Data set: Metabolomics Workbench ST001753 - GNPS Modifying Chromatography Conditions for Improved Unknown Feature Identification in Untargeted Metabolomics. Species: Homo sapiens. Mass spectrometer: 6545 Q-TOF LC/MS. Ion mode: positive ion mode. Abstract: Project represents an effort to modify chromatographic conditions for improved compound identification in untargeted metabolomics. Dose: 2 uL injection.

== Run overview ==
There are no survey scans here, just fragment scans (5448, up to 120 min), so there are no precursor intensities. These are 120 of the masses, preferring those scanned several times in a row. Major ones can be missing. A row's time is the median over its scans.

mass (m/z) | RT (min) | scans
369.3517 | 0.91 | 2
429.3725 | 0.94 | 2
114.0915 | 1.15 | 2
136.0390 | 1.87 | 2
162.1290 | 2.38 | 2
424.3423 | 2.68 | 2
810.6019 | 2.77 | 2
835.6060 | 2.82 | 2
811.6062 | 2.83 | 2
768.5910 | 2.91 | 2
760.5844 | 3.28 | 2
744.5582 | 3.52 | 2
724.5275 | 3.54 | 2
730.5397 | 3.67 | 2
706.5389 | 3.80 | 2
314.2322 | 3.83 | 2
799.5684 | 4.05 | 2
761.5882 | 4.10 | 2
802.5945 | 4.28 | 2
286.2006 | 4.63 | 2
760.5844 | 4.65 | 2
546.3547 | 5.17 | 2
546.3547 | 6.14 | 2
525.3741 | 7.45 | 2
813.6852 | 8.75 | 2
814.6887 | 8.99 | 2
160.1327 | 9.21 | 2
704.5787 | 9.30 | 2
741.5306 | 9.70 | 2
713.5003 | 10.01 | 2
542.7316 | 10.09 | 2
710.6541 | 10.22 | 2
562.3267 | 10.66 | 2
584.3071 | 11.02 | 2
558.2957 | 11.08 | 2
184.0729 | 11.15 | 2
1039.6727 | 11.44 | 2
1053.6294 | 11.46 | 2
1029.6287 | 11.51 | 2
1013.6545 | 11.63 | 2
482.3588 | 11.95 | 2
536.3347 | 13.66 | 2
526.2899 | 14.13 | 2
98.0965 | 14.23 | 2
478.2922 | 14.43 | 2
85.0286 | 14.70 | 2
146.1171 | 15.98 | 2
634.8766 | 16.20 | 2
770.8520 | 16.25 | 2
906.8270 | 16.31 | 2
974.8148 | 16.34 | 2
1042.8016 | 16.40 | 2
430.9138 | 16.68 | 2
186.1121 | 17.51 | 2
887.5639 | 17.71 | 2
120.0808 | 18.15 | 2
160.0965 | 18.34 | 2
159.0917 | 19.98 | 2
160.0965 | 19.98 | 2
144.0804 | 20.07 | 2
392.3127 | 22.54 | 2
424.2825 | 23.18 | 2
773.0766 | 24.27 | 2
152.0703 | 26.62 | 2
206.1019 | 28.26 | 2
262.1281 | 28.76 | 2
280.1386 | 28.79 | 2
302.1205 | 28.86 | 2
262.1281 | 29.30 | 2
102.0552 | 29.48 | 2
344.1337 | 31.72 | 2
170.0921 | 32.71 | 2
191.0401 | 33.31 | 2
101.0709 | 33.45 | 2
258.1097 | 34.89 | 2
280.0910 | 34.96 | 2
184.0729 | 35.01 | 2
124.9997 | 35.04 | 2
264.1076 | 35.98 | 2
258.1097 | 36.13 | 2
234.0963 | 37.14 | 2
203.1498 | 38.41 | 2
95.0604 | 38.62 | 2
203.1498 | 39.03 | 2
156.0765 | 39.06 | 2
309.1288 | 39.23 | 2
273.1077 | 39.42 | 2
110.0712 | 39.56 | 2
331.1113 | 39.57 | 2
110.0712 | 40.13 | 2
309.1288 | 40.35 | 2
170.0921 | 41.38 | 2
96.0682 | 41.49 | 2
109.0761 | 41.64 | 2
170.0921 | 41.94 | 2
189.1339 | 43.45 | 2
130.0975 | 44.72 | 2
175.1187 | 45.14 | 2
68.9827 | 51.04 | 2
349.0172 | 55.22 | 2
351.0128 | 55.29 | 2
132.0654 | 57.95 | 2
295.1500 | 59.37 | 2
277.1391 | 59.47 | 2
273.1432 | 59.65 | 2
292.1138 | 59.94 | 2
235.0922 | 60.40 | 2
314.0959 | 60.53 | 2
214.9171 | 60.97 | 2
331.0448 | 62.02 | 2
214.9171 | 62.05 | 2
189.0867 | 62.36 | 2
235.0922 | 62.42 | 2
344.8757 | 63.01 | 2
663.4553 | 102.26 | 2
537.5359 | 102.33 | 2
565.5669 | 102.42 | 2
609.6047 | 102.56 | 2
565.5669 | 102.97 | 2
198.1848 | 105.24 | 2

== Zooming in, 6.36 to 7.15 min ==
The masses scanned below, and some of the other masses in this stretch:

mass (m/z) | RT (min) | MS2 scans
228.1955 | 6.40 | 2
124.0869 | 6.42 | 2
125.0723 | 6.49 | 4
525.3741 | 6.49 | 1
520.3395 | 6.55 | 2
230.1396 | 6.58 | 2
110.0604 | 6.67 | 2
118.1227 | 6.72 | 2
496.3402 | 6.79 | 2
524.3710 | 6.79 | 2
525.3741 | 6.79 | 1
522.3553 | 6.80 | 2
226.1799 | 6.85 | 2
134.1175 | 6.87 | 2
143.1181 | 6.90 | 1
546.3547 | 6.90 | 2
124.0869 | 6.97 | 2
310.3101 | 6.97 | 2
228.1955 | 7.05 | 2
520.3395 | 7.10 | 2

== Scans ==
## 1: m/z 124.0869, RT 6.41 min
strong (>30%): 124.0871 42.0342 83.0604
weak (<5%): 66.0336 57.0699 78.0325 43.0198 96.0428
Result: Ion formula C6H10N3+; adduct and structure open. Confidence 0.98.
Assigned peaks:
  42.0342 C2H4N+ (loss of C4H6N2)
  57.0699 C4H9+ (loss of C2HN3)
  66.0336 C4H4N+ (loss of C2H6N2)
  83.0604 C4H7N2+ (loss of C2H3N)
  124.0871 C6H10N3+ (precursor)

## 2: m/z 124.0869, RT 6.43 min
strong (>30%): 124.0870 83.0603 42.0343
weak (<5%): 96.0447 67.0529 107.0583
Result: Ion formula C6H10N3+; adduct and structure open. Confidence 1.00.
Assigned peaks:
  42.0343 C2H4N+ (loss of C4H6N2)
  83.0603 C4H7N2+ (loss of C2H3N)
  124.0870 C6H10N3+ (precursor)

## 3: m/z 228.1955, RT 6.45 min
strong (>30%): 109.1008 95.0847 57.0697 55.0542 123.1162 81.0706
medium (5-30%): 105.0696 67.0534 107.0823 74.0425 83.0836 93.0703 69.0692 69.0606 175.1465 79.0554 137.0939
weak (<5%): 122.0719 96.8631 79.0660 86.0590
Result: Ion formula C13H26NO2+; adduct and structure open. Confidence 1.00.
Assigned peaks:
  55.0542 C4H7+ (loss of C9H19NO2)
  57.0697 C4H9+ (loss of C9H17NO2)
  67.0534 C5H7+ (loss of C8H19NO2)
  69.0692 C5H9+ (loss of C8H17NO2)
  81.0706 C6H9+ (loss of C7H17NO2)
  93.0703 C7H9+
  95.0847 C7H11+ (loss of C6H15NO2)
  105.0696 C8H9+
  109.1008 C8H13+ (loss of C5H13NO2)
  123.1162 C9H15+ (loss of C4H11NO2)

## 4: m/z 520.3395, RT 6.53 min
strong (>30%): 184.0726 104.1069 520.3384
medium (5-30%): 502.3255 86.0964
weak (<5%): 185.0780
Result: LPC 18:2, C26H50NO7P, [M+H]+; lysophosphatidylcholine by its class-specific fragments.
Assigned peaks:
  86.0964 C5H12N+
  104.1069 C5H14NO+
  184.0726 C5H15NO4P+
  502.3255 C26H49NO6P+ (loss of H2O)
  520.3384 C26H51NO7P+ (precursor)

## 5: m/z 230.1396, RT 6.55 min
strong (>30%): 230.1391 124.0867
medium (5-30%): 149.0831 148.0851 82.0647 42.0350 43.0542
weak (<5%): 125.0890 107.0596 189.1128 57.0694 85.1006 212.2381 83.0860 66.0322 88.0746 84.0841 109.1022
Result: Ion formula C12H16N5+; adduct and structure open. Confidence 0.98. Class: Diazines.
Assigned peaks:
  43.0542 C3H7+ (loss of C9H9N5)
  57.0694 C4H9+ (loss of C8H7N5)
  82.0647 C5H8N+ (loss of C7H8N4)
  83.0860 C6H11+ (loss of C6H5N5)
  85.1006 C6H13+ (loss of C6H3N5)
  107.0596 C6H7N2+ (loss of C6H9N3)
  124.0867 C6H10N3+ (loss of C6H6N2)
  189.1128 C10H13N4+ (loss of C2H3N)
  230.1391 C12H16N5+ (precursor)

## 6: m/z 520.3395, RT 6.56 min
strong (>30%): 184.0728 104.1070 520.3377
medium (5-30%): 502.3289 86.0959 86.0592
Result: [M+H]+ of LPC 18:2, C26H50NO7P (rule-based lipid annotation). Double-bond position and branching are not determined.
Assigned peaks:
  86.0592 C4H8NO+
  86.0959 C5H12N+
  104.1070 C5H14NO+
  184.0728 C5H15NO4P+
  502.3289 C26H49NO6P+ (loss of H2O)
  520.3377 C26H51NO7P+ (precursor)

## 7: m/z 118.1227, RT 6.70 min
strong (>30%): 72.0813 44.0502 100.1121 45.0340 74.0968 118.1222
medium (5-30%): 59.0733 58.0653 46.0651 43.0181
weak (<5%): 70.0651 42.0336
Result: Putatively N,N-Diethylethanolamine (C6H15NO, [M+H]+): CCN(CC)CCO. Class: Organonitrogen compounds.
Assigned peaks:
  44.0502 C2H6N+ (loss of C4H10O)
  45.0340 C2H5O+ (loss of C4H11N)
  46.0651 C2H8N+ (loss of C4H8O)
  58.0653 C3H8N+ (loss of C3H8O)
  70.0651 C4H8N+
  72.0813 C4H10N+ (loss of C2H6O)
  74.0968 C4H12N+ (loss of C2H4O)
  100.1121 C6H14N+ (loss of H2O)
  118.1222 C6H16NO+ (precursor)

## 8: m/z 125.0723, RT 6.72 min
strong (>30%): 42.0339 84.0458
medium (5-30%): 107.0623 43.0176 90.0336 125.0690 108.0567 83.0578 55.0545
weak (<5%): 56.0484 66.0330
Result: Ion formula C6H9N2O+; adduct and structure open. Confidence 0.91.
Assigned peaks:
  42.0339 C2H4N+ (loss of C4H5NO)
  43.0176 C2H3O+ (loss of C4H6N2)
  55.0545 C4H7+ (loss of C2H2N2O)
  56.0484 C3H6N+ (loss of C3H3NO)
  90.0336 C6H4N+ (loss of H2O + NH3)

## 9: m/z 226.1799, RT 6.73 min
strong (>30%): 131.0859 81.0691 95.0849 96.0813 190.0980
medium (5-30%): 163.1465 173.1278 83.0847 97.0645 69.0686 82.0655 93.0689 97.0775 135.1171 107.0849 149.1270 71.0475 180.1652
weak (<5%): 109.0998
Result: Ion formula C13H24NO2+; adduct and structure open. Confidence 0.91.
Assigned peaks:
  81.0691 C6H9+ (loss of C7H15NO2)
  82.0655 C5H8N+ (loss of C8H16O2)
  83.0847 C6H11+ (loss of C7H13NO2)
  93.0689 C7H9+ (loss of C6H15NO2)
  95.0849 C7H11+ (loss of C6H13NO2)
  96.0813 C6H10N+ (loss of C7H14O2)
  97.0645 C6H9O+ (loss of C7H15NO)
  107.0849 C8H11+ (loss of C5H13NO2)
  131.0859 C10H11+
  135.1171 C10H15+ (loss of C3H9NO2)

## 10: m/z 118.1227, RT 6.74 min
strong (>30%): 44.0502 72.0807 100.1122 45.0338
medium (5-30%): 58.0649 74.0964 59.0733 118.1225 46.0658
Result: N,N-Diethylethanolamine, C6H15NO, [M+H]+, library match (level 2). SMILES CCN(CC)CCO. Belongs to Organic nitrogen compounds > Organonitrogen compounds.
Assigned peaks:
  44.0502 C2H6N+ (loss of C4H10O)
  45.0338 C2H5O+ (loss of C4H11N)
  46.0658 C2H8N+ (loss of C4H8O)
  58.0649 C3H8N+ (loss of C3H8O)
  72.0807 C4H10N+ (loss of C2H6O)
  74.0964 C4H12N+ (loss of C2H4O)
  100.1122 C6H14N+ (loss of H2O)
  118.1225 C6H16NO+ (precursor)

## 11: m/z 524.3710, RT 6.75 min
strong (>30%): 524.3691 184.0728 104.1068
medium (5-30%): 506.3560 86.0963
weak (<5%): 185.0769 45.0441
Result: Fragments are those of a lysophosphatidylcholine. Mass fits LPC 18:0, C26H54NO7P, as [M+H]+.
Assigned peaks:
  86.0963 C5H12N+
  104.1068 C5H14NO+
  184.0728 C5H15NO4P+
  524.3691 C26H55NO7P+ (precursor)

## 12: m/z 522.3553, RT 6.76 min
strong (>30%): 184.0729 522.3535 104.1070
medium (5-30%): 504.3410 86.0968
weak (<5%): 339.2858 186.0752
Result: Fragments are those of a lysophosphatidylcholine. Mass fits LPC 18:1, C26H52NO7P, as [M+H]+.
Assigned peaks:
  86.0968 C5H12N+
  104.1070 C5H14NO+
  184.0729 C5H15NO4P+
  504.3410 C26H51NO6P+ (loss of H2O)
  522.3535 C26H53NO7P+ (precursor)

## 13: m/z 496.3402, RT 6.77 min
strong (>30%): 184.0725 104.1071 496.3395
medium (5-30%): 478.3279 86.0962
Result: lysophosphatidylcholine; LPC 16:0; C24H50NO7P; [M+H]+.
Assigned peaks:
  86.0962 C5H12N+
  104.1071 C5H14NO+
  184.0725 C5H15NO4P+
  478.3279 C24H49NO6P+ (loss of H2O)
  496.3395 C24H51NO7P+ (precursor)

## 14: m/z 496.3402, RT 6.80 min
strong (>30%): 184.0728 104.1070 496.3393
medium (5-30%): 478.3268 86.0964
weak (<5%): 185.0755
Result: [M+H]+ of LPC 16:0, C24H50NO7P (rule-based lipid annotation). Branching and the place of the chain on the backbone are not determined.
Assigned peaks:
  86.0964 C5H12N+
  104.1070 C5H14NO+
  184.0728 C5H15NO4P+
  478.3268 C24H49NO6P+ (loss of H2O)
  496.3393 C24H51NO7P+ (precursor)

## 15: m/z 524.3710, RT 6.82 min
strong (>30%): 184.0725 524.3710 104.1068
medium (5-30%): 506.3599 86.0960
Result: lysophosphatidylcholine; LPC 18:0; C26H54NO7P; [M+H]+.
Assigned peaks:
  86.0960 C5H12N+
  104.1068 C5H14NO+
  184.0725 C5H15NO4P+
  506.3599 C26H53NO6P+ (loss of H2O)
  524.3710 C26H55NO7P+ (precursor)

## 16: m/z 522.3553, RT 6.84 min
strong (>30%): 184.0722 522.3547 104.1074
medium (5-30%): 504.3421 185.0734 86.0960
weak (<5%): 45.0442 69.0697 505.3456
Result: Fragments are those of a lysophosphatidylcholine. Mass fits LPC 18:1, C26H52NO7P, as [M+H]+.
Assigned peaks:
  69.0697 C5H9+
  86.0960 C5H12N+
  104.1074 C5H14NO+
  184.0722 C5H15NO4P+
  504.3421 C26H51NO6P+ (loss of H2O)
  522.3547 C26H53NO7P+ (precursor)

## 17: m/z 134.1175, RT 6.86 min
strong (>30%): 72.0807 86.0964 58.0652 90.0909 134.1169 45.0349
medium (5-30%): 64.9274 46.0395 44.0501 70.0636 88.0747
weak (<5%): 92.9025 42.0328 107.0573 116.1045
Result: Ion formula C6H16NO2+; adduct and structure open. Confidence 1.00. Class: Organonitrogen compounds.
Assigned peaks:
  42.0328 C2H4N+
  44.0501 C2H6N+ (loss of C4H10O2)
  58.0652 C3H8N+ (loss of C3H8O2)
  72.0807 C4H10N+ (loss of C2H6O2)
  86.0964 C5H12N+ (loss of CH4O2)
  88.0747 C4H10NO+ (loss of C2H6O)
  90.0909 C4H12NO+ (loss of C2H4O)
  134.1169 C6H16NO2+ (precursor)
Possible structures (probability):
  bis(2-hydroxyethyl)-dimethylazanium, C[N+](C)(CCO)CCO as [M]+ (0.25)
  diethyl-hydroxy-(2-hydroxyethyl)azanium, CC[N+](O)(CC)CCO as [M]+ (0.11)
  Ethyl diethanolamine, CCN(CCO)CCO as [M]+ (0.04)
  other (0.60)

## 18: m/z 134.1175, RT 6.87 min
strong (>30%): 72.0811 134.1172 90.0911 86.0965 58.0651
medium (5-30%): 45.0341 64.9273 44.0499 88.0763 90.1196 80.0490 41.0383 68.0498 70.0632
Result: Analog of 4-(2-Hydroxyethyl)morpholine (OCCN1CCOCC1); mass difference +2.0157, +H2. That gives C6H15NO2 ([M+H]+). The formula is firmer than the structure.
Assigned peaks:
  41.0383 C3H5+
  44.0499 C2H6N+ (loss of C4H10O2)
  45.0341 C2H5O+ (loss of C4H11NO)
  58.0651 C3H8N+ (loss of C3H8O2)
  68.0498 C4H6N+
  72.0811 C4H10N+ (loss of C2H6O2)
  86.0965 C5H12N+ (loss of CH4O2)
  88.0763 C4H10NO+ (loss of C2H6O)
  90.0911 C4H12NO+ (loss of C2H4O)
  134.1172 C6H16NO2+ (precursor)

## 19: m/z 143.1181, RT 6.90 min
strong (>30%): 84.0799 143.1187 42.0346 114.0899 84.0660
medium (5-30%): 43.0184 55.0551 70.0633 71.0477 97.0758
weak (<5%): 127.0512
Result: C7H15N2O+; most likely C7H14N2O as [M+H]+. No structure assigned. Confidence 0.90.
Assigned peaks:
  42.0346 C2H4N+ (loss of C5H11NO)
  43.0184 C2H3O+ (loss of C5H12N2)
  55.0551 C4H7+ (loss of C3H8N2O)
  84.0799 C5H10N+ (loss of C2H5NO)
  97.0758 C5H9N2+ (loss of C2H6O)
  143.1187 C7H15N2O+ (precursor)

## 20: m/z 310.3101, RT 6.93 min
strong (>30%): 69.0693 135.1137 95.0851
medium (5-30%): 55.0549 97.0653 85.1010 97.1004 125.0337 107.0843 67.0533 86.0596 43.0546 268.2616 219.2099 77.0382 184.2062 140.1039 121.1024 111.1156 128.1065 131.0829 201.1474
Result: Tentatively the lipid FA 20:1 amide (C20H39NO, [M+H]+). Confidence 0.56.
Assigned peaks:
  43.0546 C3H7+
  55.0549 C4H7+
  67.0533 C5H7+
  69.0693 C5H9+
  77.0382 C6H5+
  85.1010 C6H13+
  86.0596 C4H8NO+
  95.0851 C7H11+
  97.0653 C6H9O+
  97.1004 C7H13+
  107.0843 C8H11+
  111.1156 C8H15+ (loss of C12H25NO)
  128.1065 C7H14NO+ (loss of C13H26)
  184.2062 C12H26N+ (loss of C8H14O)
  268.2616 C17H34NO+ (loss of C3H6)

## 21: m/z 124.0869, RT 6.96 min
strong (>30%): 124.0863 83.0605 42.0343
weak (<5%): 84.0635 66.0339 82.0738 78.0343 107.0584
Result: Ion formula C6H10N3+; adduct and structure open. Confidence 1.00.
Assigned peaks:
  42.0343 C2H4N+ (loss of C4H6N2)
  66.0339 C4H4N+ (loss of C2H6N2)
  83.0605 C4H7N2+ (loss of C2H3N)
  124.0863 C6H10N3+ (precursor)

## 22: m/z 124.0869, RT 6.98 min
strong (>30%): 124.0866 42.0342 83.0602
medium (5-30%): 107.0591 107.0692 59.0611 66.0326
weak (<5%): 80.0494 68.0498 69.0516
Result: Ion formula C6H10N3+; adduct and structure open. Confidence 1.00.
Assigned peaks:
  42.0342 C2H4N+ (loss of C4H6N2)
  59.0611 C2H7N2+ (loss of C4H3N)
  80.0494 C5H6N+ (loss of CH4N2)
  83.0602 C4H7N2+ (loss of C2H3N)
  124.0866 C6H10N3+ (precursor)

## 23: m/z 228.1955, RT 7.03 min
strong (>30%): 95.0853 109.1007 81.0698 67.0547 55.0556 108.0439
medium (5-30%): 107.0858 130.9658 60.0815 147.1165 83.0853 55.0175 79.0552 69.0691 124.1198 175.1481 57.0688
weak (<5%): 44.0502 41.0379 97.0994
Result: Ion formula C13H26NO2+; adduct and structure open. Confidence 0.99.
Assigned peaks:
  41.0379 C3H5+ (loss of C10H21NO2)
  55.0175 C3H3O+ (loss of C10H23NO)
  57.0688 C4H9+ (loss of C9H17NO2)
  67.0547 C5H7+ (loss of C8H19NO2)
  69.0691 C5H9+ (loss of C8H17NO2)
  81.0698 C6H9+ (loss of C7H17NO2)
  83.0853 C6H11+ (loss of C7H15NO2)
  95.0853 C7H11+ (loss of C6H15NO2)
  107.0858 C8H11+
  109.1007 C8H13+ (loss of C5H13NO2)
  147.1165 C11H15+
  175.1481 C13H19+ (loss of 2 H2O + NH3)

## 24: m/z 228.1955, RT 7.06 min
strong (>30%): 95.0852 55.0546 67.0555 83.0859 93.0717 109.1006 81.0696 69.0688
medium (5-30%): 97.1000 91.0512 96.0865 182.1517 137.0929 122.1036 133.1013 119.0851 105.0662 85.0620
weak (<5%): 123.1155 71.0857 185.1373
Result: Ion formula C13H26NO2+; adduct and structure open. Confidence 1.00.
Assigned peaks:
  55.0546 C4H7+ (loss of C9H19NO2)
  69.0688 C5H9+ (loss of C8H17NO2)
  81.0696 C6H9+ (loss of C7H17NO2)
  83.0859 C6H11+ (loss of C7H15NO2)
  95.0852 C7H11+ (loss of C6H15NO2)
  97.1000 C7H13+ (loss of C6H13NO2)
  109.1006 C8H13+ (loss of C5H13NO2)
  119.0851 C9H11+
  133.1013 C10H13+

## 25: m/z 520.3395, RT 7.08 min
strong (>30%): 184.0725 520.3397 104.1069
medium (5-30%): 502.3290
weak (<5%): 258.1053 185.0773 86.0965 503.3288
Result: Level 3: LPC 18:2 | C26H50NO7P | [M+H]+.
Assigned peaks:
  104.1069 C5H14NO+
  184.0725 C5H15NO4P+
  502.3290 C26H49NO6P+ (loss of H2O)
  520.3397 C26H51NO7P+ (precursor)

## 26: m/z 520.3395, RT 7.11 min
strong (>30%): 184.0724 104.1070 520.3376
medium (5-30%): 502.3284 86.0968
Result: lysophosphatidylcholine; LPC 18:2; C26H50NO7P; [M+H]+.
Assigned peaks:
  86.0968 C5H12N+
  104.1070 C5H14NO+
  184.0724 C5H15NO4P+
  502.3284 C26H49NO6P+ (loss of H2O)
  520.3376 C26H51NO7P+ (precursor)

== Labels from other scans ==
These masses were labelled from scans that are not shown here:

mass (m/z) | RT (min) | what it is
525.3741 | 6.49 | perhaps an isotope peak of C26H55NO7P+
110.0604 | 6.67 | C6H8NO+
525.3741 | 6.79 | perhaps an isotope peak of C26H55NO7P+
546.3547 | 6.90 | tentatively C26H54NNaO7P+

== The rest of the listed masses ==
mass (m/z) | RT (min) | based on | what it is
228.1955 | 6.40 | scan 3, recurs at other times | C13H26NO2+ (perhaps background, or a peak's tail)
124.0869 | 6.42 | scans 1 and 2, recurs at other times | C6H10N3+ (perhaps background, or a peak's tail)
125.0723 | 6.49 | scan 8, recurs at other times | C6H9N2O+ (perhaps background, or a peak's tail)
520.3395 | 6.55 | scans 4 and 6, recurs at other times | LPC 18:2, C26H50NO7P [M+H]+ (perhaps background, or a peak's tail)
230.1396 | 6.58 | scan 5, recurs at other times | C12H16N5+ (perhaps background, or a peak's tail)
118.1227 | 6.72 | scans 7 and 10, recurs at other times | putatively N,N-Diethylethanolamine, C6H15NO [M+H]+, usually a lab contaminant (perhaps background, or a peak's tail)
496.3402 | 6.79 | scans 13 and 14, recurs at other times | LPC 16:0, C24H50NO7P [M+H]+ (perhaps background, or a peak's tail)
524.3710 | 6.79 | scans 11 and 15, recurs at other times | LPC 18:0, C26H54NO7P [M+H]+ (perhaps background, or a peak's tail)
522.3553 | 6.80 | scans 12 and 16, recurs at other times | LPC 18:1, C26H52NO7P [M+H]+ (perhaps background, or a peak's tail)
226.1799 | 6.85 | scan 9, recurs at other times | C13H24NO2+ (perhaps background, or a peak's tail)
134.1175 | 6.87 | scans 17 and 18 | probably C6H15NO2 [M+H]+
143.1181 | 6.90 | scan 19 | probably C7H14N2O [M+H]+
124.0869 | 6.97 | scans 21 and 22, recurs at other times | C6H10N3+ (perhaps background, or a peak's tail)
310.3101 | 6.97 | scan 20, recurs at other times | tentatively FA 20:1 amide, C20H39NO [M+H]+ (perhaps background, or a peak's tail)
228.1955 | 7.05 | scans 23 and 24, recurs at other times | C13H26NO2+ (perhaps background, or a peak's tail)
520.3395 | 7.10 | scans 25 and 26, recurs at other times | LPC 18:2, C26H50NO7P [M+H]+ (perhaps background, or a peak's tail)